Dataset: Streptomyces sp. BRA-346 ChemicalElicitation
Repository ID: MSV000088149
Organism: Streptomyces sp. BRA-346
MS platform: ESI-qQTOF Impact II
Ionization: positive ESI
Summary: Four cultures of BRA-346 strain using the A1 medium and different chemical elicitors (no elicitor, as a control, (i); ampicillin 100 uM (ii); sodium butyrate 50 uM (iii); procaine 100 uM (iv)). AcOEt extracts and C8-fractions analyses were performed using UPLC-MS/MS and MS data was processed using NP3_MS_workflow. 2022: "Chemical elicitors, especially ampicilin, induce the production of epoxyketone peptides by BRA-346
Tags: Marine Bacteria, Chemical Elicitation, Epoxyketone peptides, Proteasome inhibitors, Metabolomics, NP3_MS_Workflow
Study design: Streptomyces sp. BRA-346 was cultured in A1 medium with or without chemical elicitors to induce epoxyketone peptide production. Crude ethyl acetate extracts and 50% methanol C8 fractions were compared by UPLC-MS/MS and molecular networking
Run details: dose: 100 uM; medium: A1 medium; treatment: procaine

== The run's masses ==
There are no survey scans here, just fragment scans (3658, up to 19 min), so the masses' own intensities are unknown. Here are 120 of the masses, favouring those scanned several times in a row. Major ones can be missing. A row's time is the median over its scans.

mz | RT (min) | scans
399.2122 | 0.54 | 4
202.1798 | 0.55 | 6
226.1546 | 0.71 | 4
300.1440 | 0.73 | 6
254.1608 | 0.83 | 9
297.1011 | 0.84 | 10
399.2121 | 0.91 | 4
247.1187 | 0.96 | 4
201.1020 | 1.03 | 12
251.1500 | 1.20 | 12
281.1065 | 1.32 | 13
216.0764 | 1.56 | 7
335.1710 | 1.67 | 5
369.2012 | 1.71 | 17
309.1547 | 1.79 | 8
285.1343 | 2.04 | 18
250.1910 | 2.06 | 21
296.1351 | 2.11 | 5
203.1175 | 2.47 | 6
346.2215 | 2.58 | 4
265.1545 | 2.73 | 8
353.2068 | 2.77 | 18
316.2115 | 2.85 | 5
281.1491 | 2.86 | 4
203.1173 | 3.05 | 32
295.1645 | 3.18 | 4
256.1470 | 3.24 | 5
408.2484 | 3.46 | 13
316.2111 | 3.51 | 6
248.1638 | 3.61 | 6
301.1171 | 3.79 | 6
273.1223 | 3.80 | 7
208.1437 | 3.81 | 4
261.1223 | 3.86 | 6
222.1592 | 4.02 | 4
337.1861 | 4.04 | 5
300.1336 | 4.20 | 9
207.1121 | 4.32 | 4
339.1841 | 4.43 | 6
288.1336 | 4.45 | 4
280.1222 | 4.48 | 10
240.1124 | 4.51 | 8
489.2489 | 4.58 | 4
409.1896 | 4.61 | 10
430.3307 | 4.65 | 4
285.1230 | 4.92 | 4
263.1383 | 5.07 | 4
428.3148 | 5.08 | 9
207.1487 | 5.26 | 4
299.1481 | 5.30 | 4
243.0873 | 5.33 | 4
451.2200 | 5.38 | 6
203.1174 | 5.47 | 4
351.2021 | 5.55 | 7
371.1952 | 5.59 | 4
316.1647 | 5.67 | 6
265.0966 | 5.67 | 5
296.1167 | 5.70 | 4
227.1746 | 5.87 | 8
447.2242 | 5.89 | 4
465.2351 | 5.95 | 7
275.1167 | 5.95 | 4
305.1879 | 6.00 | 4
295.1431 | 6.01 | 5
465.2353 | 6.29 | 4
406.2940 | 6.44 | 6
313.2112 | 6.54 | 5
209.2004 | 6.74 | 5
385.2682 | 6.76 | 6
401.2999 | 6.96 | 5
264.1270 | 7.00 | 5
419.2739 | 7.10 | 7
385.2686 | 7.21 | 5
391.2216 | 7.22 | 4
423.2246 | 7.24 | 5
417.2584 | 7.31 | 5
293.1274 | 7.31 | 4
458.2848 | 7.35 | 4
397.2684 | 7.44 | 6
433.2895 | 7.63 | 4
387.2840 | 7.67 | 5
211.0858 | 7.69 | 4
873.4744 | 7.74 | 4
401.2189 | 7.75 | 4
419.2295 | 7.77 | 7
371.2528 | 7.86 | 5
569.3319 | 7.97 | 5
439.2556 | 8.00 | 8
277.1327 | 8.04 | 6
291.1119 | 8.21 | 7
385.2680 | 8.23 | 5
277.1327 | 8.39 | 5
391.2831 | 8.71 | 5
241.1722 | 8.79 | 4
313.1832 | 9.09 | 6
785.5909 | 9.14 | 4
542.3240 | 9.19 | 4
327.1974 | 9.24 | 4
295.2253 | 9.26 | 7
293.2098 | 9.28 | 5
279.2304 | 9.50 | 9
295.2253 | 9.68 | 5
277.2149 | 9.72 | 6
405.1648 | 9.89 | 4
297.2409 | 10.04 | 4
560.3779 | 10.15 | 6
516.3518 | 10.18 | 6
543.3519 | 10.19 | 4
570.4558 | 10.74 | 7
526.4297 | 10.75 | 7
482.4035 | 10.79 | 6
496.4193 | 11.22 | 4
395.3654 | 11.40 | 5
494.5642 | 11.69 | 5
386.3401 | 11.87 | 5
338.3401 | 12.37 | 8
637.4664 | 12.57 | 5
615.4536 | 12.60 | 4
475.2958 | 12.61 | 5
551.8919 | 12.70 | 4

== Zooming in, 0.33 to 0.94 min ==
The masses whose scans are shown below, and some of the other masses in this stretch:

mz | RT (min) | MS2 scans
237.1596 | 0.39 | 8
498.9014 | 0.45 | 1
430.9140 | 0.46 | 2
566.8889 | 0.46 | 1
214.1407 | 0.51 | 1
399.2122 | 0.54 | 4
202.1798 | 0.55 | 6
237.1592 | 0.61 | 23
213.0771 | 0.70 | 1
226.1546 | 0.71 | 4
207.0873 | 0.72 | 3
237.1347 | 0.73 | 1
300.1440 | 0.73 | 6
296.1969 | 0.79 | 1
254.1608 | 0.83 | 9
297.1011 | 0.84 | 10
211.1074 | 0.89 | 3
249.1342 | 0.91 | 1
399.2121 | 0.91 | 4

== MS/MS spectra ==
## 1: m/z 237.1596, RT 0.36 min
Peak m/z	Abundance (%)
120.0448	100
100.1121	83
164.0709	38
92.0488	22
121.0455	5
C13H20N2O2, seen as [M+H]+. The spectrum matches Procaine, c1(N)ccc(C(=O)OCCN(CC)CC)cc1 (MSI level 2). Belongs to Benzenoids / Benzene and substituted derivatives.
Assigned peaks: 92.0488 C6H6N+; 100.1121 C6H14N+; 120.0448 C7H6NO+; 164.0709 C9H10NO2+ loss of C4H11N

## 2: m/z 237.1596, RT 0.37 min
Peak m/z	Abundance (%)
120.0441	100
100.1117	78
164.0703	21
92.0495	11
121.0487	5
Procaine, C13H20N2O2, [M+H]+, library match (level 2). SMILES CCN(CC)CCOC(=O)c1ccc(N)cc1. Class: Benzenoids / Benzene and substituted derivatives.
Assigned peaks: 92.0495 C6H6N+; 100.1117 C6H14N+; 120.0441 C7H6NO+; 164.0703 C9H10NO2+ loss of C4H11N

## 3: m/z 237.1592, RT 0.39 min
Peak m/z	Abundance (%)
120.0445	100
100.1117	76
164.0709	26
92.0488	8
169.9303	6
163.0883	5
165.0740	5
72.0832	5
Procaine, C13H20N2O2, [M+H]+, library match (level 2). SMILES CCN(CC)CCOC(=O)c1ccc(N)cc1. Class: Benzene and substituted derivatives.
Assigned peaks: 92.0488 C6H6N+; 100.1117 C6H14N+; 120.0445 C7H6NO+; 164.0709 C9H10NO2+ loss of C4H11N

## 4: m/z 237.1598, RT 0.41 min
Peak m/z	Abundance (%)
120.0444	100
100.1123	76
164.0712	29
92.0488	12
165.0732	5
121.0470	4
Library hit: Procaine; C13H20N2O2; [M+H]+; CCN(CC)CCOC(=O)c1ccc(N)cc1. Belongs to Benzene and substituted derivatives.
Assigned peaks: 92.0488 C6H6N+; 100.1123 C6H14N+; 120.0444 C7H6NO+; 164.0712 C9H10NO2+ loss of C4H11N

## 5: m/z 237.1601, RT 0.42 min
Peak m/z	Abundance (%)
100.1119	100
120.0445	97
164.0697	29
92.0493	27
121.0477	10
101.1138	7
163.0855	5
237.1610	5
Level 2: Procaine | C13H20N2O2 | [M+H]+ | CCN(CC)CCOC(=O)c1ccc(N)cc1.
Assigned peaks: 92.0493 C6H6N+; 100.1119 C6H14N+; 120.0445 C7H6NO+; 164.0697 C9H10NO2+ loss of C4H11N; 237.1610 C13H21N2O2+ (precursor)

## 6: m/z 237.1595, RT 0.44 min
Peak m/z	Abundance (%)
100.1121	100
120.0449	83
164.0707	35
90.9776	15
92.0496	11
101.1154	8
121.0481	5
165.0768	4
C13H20N2O2, seen as [M+H]+. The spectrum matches Procaine, CCN(CC)CCOC(=O)c1ccc(N)cc1 (MSI level 2).
Assigned peaks: 92.0496 C6H6N+; 100.1121 C6H14N+; 120.0449 C7H6NO+; 164.0707 C9H10NO2+ loss of C4H11N

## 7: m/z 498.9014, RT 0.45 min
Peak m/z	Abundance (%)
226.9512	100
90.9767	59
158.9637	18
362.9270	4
Likely salt cluster ion.

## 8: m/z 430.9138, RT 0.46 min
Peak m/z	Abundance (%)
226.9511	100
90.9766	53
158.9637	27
Likely salt cluster ion.

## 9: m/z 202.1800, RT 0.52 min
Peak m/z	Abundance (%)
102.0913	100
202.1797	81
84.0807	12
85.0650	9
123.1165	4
[M+H]+, C11H23NO2, CC1(C)CC(O)CC(C)(C)N1CCO, 4-Hydroxy-1-(2-hydroxyethyl)-2,2,6,6-tetramethylpiperidine [level 2].
Assigned peaks: 84.0807 C5H10N+ tetrahydropyridinium (piperidine type); 85.0650 C5H9O+; 102.0913 C5H12NO+; 123.1165 C9H15+; 202.1797 C11H24NO2+ (precursor)

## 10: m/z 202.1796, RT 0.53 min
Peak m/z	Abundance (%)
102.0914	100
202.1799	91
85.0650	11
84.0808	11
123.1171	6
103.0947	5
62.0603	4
[M+H]+ of 4-Hydroxy-1-(2-hydroxyethyl)-2,2,6,6-tetramethylpiperidine (C11H23NO2); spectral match. CC1(C)CC(O)CC(C)(C)N1CCO.
Assigned peaks: 84.0808 C5H10N+ tetrahydropyridinium (piperidine type); 85.0650 C5H9O+; 102.0914 C5H12NO+; 123.1171 C9H15+; 202.1799 C11H24NO2+ (precursor)

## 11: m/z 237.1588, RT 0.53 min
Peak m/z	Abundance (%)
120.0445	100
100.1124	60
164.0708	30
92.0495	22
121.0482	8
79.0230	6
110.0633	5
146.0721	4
[M+H]+ of Procaine (C13H20N2O2); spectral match. CCN(CC)CCOC(=O)c1ccc(N)cc1.
Assigned peaks: 92.0495 C6H6N+; 100.1124 C6H14N+; 120.0445 C7H6NO+; 164.0708 C9H10NO2+ loss of C4H11N

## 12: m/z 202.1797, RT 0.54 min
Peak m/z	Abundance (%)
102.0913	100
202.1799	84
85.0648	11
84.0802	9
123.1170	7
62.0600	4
[M+H]+, C11H23NO2, CC1(C)CC(O)CC(C)(C)N1CCO, 4-Hydroxy-1-(2-hydroxyethyl)-2,2,6,6-tetramethylpiperidine [level 2].
Assigned peaks: 84.0802 C5H10N+ tetrahydropyridinium (piperidine type); 85.0648 C5H9O+; 102.0913 C5H12NO+; 123.1170 C9H15+; 202.1799 C11H24NO2+ (precursor)

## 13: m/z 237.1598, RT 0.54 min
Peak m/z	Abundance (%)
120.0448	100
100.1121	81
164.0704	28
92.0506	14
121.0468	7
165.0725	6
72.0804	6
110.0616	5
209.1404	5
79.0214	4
Procaine, C13H20N2O2, [M+H]+, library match (level 2). SMILES CCN(CC)CCOC(=O)c1ccc(N)cc1. (Benzene and substituted derivatives).
Assigned peaks: 72.0804 C4H10N+; 100.1121 C6H14N+; 120.0448 C7H6NO+; 164.0704 C9H10NO2+ loss of C4H11N

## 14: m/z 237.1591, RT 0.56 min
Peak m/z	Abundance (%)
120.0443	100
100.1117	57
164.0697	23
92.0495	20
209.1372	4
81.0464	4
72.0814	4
[M+H]+ of Procaine (C13H20N2O2); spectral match. CCN(CC)CCOC(=O)c1ccc(N)cc1. Compound class: Benzenoids > Benzene and substituted derivatives.
Assigned peaks: 72.0814 C4H10N+; 92.0495 C6H6N+; 100.1117 C6H14N+; 120.0443 C7H6NO+; 164.0697 C9H10NO2+ loss of C4H11N

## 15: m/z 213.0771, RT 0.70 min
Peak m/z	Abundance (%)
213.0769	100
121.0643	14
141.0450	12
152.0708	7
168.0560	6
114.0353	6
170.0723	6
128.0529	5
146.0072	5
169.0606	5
Tentative composition C11H9N4O+. A better scan would help confirm this.

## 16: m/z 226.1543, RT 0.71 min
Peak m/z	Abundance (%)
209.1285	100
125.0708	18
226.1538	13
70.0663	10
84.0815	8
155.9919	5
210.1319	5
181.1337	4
C11H20N3O2+; most likely C11H19N3O2 as [M+H]+. No structure assigned. Likely class: Carboxylic acids and derivatives.
Assigned peaks: 84.0815 C5H10N+; 125.0708 C6H9N2O+; 181.1337 C10H17N2O+ loss of CH3NO; 209.1285 C11H17N2O2+ loss of NH3; 226.1538 C11H20N3O2+ (precursor)

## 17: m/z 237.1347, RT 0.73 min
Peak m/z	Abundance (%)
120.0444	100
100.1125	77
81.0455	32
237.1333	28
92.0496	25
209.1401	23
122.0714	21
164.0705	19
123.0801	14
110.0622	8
Tentative composition C11H17N4O2+. This ion alone may not settle the call.
Assigned peaks: 81.0455 C4H5N2+; 92.0496 C6H6N+; 100.1125 C6H14N+; 120.0444 C7H6NO+; 122.0714 C6H8N3+; 123.0801 C8H11O+; 164.0705 C9H10NO2+ loss of C2H7N3; 209.1401 C10H17N4O+ loss of CO; 237.1333 C11H17N4O2+ (precursor)

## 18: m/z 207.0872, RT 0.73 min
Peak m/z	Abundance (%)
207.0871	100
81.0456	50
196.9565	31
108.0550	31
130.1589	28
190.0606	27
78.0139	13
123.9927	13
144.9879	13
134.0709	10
Tentative composition C9H11N4O2+.

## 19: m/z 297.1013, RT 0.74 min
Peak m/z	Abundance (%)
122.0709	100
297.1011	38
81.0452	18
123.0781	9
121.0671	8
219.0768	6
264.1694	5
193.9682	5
Tentative composition C12H17N4O3S+.
Assigned peaks: 81.0452 C4H5N2+; 121.0671 C5H13OS+; 122.0709 C6H8N3+; 219.0768 C11H11N2O3+ loss of CH6N2S; 297.1011 C12H17N4O3S+ (precursor)

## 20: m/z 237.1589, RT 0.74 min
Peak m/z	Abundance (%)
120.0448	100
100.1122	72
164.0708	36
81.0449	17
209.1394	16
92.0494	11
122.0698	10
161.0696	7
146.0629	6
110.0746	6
[M+H]+ of C13H20N2O2, probably Procaine, CCN(CC)CCOC(=O)c1ccc(N)cc1.
Assigned peaks: 81.0449 C4H5N2+; 92.0494 C6H6N+; 100.1122 C6H14N+; 120.0448 C7H6NO+; 164.0708 C9H10NO2+ loss of C4H11N; 209.1394 C12H19NO2+•
Ranked candidates for C13H20N2O2 [M+H]+: Procaine, CCN(CC)CCOC(=O)c1ccc(N)cc1 (0.71); Metabutethamine, CC(C)CNCCOC(=O)c1cccc(N)c1 (0.11); butethamine, CC(C)CNCCOC(=O)c1ccc(N)cc1 (0.07); 2-(diethylamino)ethyl 1H-azepine-4-carboxylate, CCN(CC)CCOC(=O)C1=CC=CNC=C1 (0.06); not listed (0.05)

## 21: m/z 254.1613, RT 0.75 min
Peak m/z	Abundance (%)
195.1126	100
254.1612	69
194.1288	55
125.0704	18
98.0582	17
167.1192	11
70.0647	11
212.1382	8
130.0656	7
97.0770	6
Tentatively Verpacamide A, NC(N)=NCCCC1NC(=O)C2CCCN2C1=O or a related isomer (C11H19N5O2, [M+H]+). Likely class: Carboxylic acids and derivatives.
Assigned peaks: 70.0647 C4H8N+; 125.0704 C6H9N2O+; 130.0656 C9H8N+; 194.1288 C10H16N3O+ loss of CH4N2O; 195.1126 C10H15N2O2+ loss of CH5N3; 212.1382 C10H18N3O2+ loss of CH2N2; 254.1612 C11H20N5O2+ (precursor)

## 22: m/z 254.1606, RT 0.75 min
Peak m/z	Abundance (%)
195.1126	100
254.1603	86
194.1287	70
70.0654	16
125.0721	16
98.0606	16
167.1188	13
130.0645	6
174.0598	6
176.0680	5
Tentatively Verpacamide A, NC(N)=NCCCC1NC(=O)C2CCCN2C1=O or a related isomer (C11H19N5O2, [M+H]+).
Assigned peaks: 70.0654 C4H8N+; 98.0606 C5H8NO+; 130.0645 C9H8N+; 194.1287 C10H16N3O+ loss of CH4N2O; 195.1126 C10H15N2O2+ loss of CH5N3; 254.1603 C11H20N5O2+ (precursor)

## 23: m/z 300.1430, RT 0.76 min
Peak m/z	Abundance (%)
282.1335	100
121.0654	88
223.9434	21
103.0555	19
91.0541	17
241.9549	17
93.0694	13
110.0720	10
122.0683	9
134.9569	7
Neutral losses: H2O to 282.1335. Fragments with one fitting formula: 121.0654 C8H9O+, 93.0694 C7H9+, 91.0541 C7H7+. Commonly read as 91.0541 (benzyl or tropylium), though other structures fit.

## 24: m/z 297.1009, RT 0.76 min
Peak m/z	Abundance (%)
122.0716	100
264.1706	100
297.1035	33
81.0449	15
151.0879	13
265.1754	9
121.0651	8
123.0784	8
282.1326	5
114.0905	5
Tentative composition C12H17N4O3S+. A better scan would help confirm this.
Assigned peaks: 81.0449 C4H5N2+; 114.0905 C6H12NO+; 121.0651 C8H9O+; 122.0716 C6H8N3+; 297.1035 C12H17N4O3S+ (precursor)

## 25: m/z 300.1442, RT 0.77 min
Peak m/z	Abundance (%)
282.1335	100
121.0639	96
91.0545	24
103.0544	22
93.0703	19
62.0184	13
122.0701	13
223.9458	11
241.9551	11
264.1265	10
Neutral losses: H2O to 282.1335. Fragments with one fitting formula: 103.0544 C8H7+, 93.0703 C7H9+, 91.0545 C7H7+. Commonly read as 91.0545 (benzyl or tropylium), though other structures fit.

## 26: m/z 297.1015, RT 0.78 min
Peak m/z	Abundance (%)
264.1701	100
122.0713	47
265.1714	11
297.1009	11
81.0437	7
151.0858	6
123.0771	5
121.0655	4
Tentative composition C12H17N4O3S+. A better scan would help confirm this. Some main peaks are unassigned, so the spectrum may be mixed.

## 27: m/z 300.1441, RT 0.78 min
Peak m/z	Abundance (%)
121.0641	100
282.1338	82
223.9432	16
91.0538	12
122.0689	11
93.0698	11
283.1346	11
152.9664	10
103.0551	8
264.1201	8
Neutral losses: H2O to 282.1338. Formula candidates: C14H22NO6+, score 0.92. The first would be C14H21NO6 as [M+H]+. If C14H22NO6+: assigned ions: 282.1338 C14H20NO5+, 121.0641 C8H9O+, 103.0551 C8H7+, 93.0698 C7H9+, 91.0538 C7H7+.

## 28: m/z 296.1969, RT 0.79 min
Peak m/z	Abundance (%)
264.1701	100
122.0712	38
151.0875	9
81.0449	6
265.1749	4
Tentative composition C15H26N3O3+.
Assigned peaks: 81.0449 C4H5N2+; 122.0712 C6H8N3+; 264.1701 C14H22N3O2+ loss of CH4O

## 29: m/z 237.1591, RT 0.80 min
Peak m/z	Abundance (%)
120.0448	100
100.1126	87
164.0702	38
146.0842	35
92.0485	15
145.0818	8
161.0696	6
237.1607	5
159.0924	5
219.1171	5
[M+H]+ of C13H20N2O2, probably Procaine, CCN(CC)CCOC(=O)c1ccc(N)cc1. Likely class: Benzene and substituted derivatives.
Assigned peaks: 92.0485 C6H6N+; 100.1126 C6H14N+; 120.0448 C7H6NO+; 146.0842 C9H10N2+•; 159.0924 C10H11N2+; 164.0702 C9H10NO2+ loss of C4H11N; 237.1607 C13H21N2O2+ (precursor)
Ranked candidates for C13H20N2O2 [M+H]+: Procaine, CCN(CC)CCOC(=O)c1ccc(N)cc1 (0.86); Metabutethamine, CC(C)CNCCOC(=O)c1cccc(N)c1 (0.04); not listed (0.10)

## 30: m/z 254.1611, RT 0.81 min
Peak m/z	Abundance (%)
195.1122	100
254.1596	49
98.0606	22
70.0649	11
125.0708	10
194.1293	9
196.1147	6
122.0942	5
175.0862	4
Tentatively Verpacamide A, NC(N)=NCCCC1NC(=O)C2CCCN2C1=O or a related isomer (C11H19N5O2, [M+H]+). Likely class: Carboxylic acids and derivatives.
Assigned peaks: 70.0649 C4H8N+; 98.0606 C5H8NO+; 125.0708 C6H9N2O+; 175.0862 C10H11N2O+; 194.1293 C10H16N3O+ loss of CH4N2O; 195.1122 C10H15N2O2+ loss of CH5N3; 254.1596 C11H20N5O2+ (precursor)

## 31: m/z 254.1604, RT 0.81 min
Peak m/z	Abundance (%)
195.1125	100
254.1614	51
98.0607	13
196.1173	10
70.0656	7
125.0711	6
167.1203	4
Tentatively Verpacamide A, NC(N)=NCCCC1NC(=O)C2CCCN2C1=O or a related isomer (C11H19N5O2, [M+H]+). Likely class: Carboxylic acids and derivatives.
Assigned peaks: 70.0656 C4H8N+; 98.0607 C5H8NO+; 125.0711 C6H9N2O+; 195.1125 C10H15N2O2+ loss of CH5N3; 254.1614 C11H20N5O2+ (precursor)

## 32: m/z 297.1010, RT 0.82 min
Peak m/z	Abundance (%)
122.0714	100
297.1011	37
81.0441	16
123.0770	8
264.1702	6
Tentative composition C12H17N4O3S+.
Assigned peaks: 81.0441 C4H5N2+; 122.0714 C6H8N3+; 297.1011 C12H17N4O3S+ (precursor)

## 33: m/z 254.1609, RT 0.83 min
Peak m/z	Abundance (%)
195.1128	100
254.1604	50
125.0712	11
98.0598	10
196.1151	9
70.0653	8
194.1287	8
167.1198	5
Tentatively Verpacamide A, NC(N)=NCCCC1NC(=O)C2CCCN2C1=O or a related isomer (C11H19N5O2, [M+H]+). Likely class: Carboxylic acids and derivatives.
Assigned peaks: 70.0653 C4H8N+; 98.0598 C5H8NO+; 125.0712 C6H9N2O+; 194.1287 C10H16N3O+ loss of CH4N2O; 195.1128 C10H15N2O2+ loss of CH5N3; 254.1604 C11H20N5O2+ (precursor)

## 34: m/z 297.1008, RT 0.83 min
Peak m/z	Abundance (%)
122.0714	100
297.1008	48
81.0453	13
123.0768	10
Tentative composition C12H17N4O3S+.
Assigned peaks: 81.0453 C4H5N2+; 122.0714 C6H8N3+; 297.1008 C12H17N4O3S+ (precursor)

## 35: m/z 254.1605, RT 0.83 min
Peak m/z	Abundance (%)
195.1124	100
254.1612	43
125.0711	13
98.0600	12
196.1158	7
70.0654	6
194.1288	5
Tentatively Verpacamide A, NC(N)=NCCCC1NC(=O)C2CCCN2C1=O or a related isomer (C11H19N5O2, [M+H]+). Likely class: Carboxylic acids and derivatives.
Assigned peaks: 70.0654 C4H8N+; 98.0600 C5H8NO+; 125.0711 C6H9N2O+; 194.1288 C10H16N3O+ loss of CH4N2O; 195.1124 C10H15N2O2+ loss of CH5N3; 254.1612 C11H20N5O2+ (precursor)

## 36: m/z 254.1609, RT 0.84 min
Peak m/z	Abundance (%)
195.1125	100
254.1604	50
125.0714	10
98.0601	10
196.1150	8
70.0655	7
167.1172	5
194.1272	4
Tentatively Verpacamide A, NC(N)=NCCCC1NC(=O)C2CCCN2C1=O or a related isomer (C11H19N5O2, [M+H]+). Likely class: Carboxylic acids and derivatives.
Assigned peaks: 70.0655 C4H8N+; 98.0601 C5H8NO+; 125.0714 C6H9N2O+; 167.1172 C9H15N2O+ loss of C2H5N3O; 194.1272 C10H16N3O+ loss of CH4N2O; 195.1125 C10H15N2O2+ loss of CH5N3; 254.1604 C11H20N5O2+ (precursor)

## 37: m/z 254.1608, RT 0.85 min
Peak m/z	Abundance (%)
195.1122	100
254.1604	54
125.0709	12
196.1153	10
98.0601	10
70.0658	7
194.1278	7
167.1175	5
Tentatively Verpacamide A, NC(N)=NCCCC1NC(=O)C2CCCN2C1=O or a related isomer (C11H19N5O2, [M+H]+).
Assigned peaks: 70.0658 C4H8N+; 98.0601 C5H8NO+; 125.0709 C6H9N2O+; 167.1175 C9H15N2O+ loss of C2H5N3O; 194.1278 C10H16N3O+ loss of CH4N2O; 195.1122 C10H15N2O2+ loss of CH5N3; 254.1604 C11H20N5O2+ (precursor)

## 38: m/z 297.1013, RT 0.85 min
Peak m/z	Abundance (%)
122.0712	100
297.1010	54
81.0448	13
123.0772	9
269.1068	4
Tentative composition C12H17N4O3S+.
Assigned peaks: 81.0448 C4H5N2+; 122.0712 C6H8N3+; 269.1068 C11H17N4O2S+ loss of CO; 297.1010 C12H17N4O3S+ (precursor)

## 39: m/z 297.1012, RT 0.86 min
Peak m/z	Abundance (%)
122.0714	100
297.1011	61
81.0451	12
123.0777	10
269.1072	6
Tentative composition C12H17N4O3S+.
Assigned peaks: 81.0451 C4H5N2+; 122.0714 C6H8N3+; 269.1072 C11H17N4O2S+ loss of CO; 297.1011 C12H17N4O3S+ (precursor)

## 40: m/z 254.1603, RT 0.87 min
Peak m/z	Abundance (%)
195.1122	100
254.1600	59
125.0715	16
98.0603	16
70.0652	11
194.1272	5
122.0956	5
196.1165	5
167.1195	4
Tentatively Verpacamide A, NC(N)=NCCCC1NC(=O)C2CCCN2C1=O or a related isomer (C11H19N5O2, [M+H]+). Likely class: Carboxylic acids and derivatives.
Assigned peaks: 70.0652 C4H8N+; 98.0603 C5H8NO+; 122.0956 C8H12N+; 125.0715 C6H9N2O+; 194.1272 C10H16N3O+ loss of CH4N2O; 195.1122 C10H15N2O2+ loss of CH5N3; 254.1600 C11H20N5O2+ (precursor)

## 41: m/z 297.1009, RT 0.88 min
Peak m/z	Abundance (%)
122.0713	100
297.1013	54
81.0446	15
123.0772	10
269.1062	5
Tentative composition C12H17N4O3S+.
Assigned peaks: 81.0446 C4H5N2+; 122.0713 C6H8N3+; 269.1062 C11H17N4O2S+ loss of CO; 297.1013 C12H17N4O3S+ (precursor)

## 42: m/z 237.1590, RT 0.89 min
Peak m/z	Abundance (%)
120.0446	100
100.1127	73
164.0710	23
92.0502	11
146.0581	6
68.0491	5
[M+H]+ of C13H20N2O2, probably Procaine, CCN(CC)CCOC(=O)c1ccc(N)cc1. Likely class: Benzene and substituted derivatives.
Assigned peaks: 68.0491 C4H6N+; 92.0502 C6H6N+; 100.1127 C6H14N+; 120.0446 C7H6NO+; 164.0710 C9H10NO2+ loss of C4H11N
Ranked candidates for C13H20N2O2 [M+H]+: Procaine, CCN(CC)CCOC(=O)c1ccc(N)cc1 (0.88); Metabutethamine, CC(C)CNCCOC(=O)c1cccc(N)c1 (0.04); not listed (0.08)

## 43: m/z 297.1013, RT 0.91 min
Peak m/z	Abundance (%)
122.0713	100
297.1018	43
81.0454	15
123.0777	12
Tentative composition C12H17N4O3S+.
Assigned peaks: 81.0454 C4H5N2+; 122.0713 C6H8N3+; 123.0777 C6H9N3+•; 297.1018 C12H17N4O3S+ (precursor)

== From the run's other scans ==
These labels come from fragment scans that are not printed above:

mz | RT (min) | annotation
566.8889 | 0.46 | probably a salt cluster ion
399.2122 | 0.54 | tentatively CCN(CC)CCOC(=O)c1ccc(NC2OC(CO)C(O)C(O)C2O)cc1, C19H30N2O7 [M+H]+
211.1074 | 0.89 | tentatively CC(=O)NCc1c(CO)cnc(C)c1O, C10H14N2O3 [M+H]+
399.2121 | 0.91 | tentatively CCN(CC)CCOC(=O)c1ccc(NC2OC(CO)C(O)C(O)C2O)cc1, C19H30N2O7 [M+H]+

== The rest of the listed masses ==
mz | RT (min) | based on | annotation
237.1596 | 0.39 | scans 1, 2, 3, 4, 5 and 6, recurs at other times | putatively Procaine, C13H20N2O2 [M+H]+ (perhaps background, or a peak's tail)
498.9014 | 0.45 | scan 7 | probably a salt cluster ion
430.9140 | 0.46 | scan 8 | probably a salt cluster ion
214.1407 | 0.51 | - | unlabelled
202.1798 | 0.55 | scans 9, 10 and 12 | putatively 4-Hydroxy-1-(2-hydroxyethyl)-2,2,6,6-tetramethylpiperidine, C11H23NO2 [M+H]+, usually a lab contaminant
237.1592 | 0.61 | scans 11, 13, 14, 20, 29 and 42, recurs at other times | putatively Procaine, C13H20N2O2 [M+H]+ (perhaps background, or a peak's tail)
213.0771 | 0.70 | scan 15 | tentatively C11H9N4O+
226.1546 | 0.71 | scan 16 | probably C11H19N3O2 [M+H]+
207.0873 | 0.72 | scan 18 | tentatively C9H11N4O2+
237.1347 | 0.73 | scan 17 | tentatively C11H17N4O2+
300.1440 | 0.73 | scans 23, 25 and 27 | unlabelled
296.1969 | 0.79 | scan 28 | tentatively C15H26N3O3+
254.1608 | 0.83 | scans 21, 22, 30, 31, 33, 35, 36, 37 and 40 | tentatively Verpacamide A or an isomer, C11H19N5O2 [M+H]+
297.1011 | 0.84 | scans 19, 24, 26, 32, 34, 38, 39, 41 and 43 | tentatively C12H17N4O3S+
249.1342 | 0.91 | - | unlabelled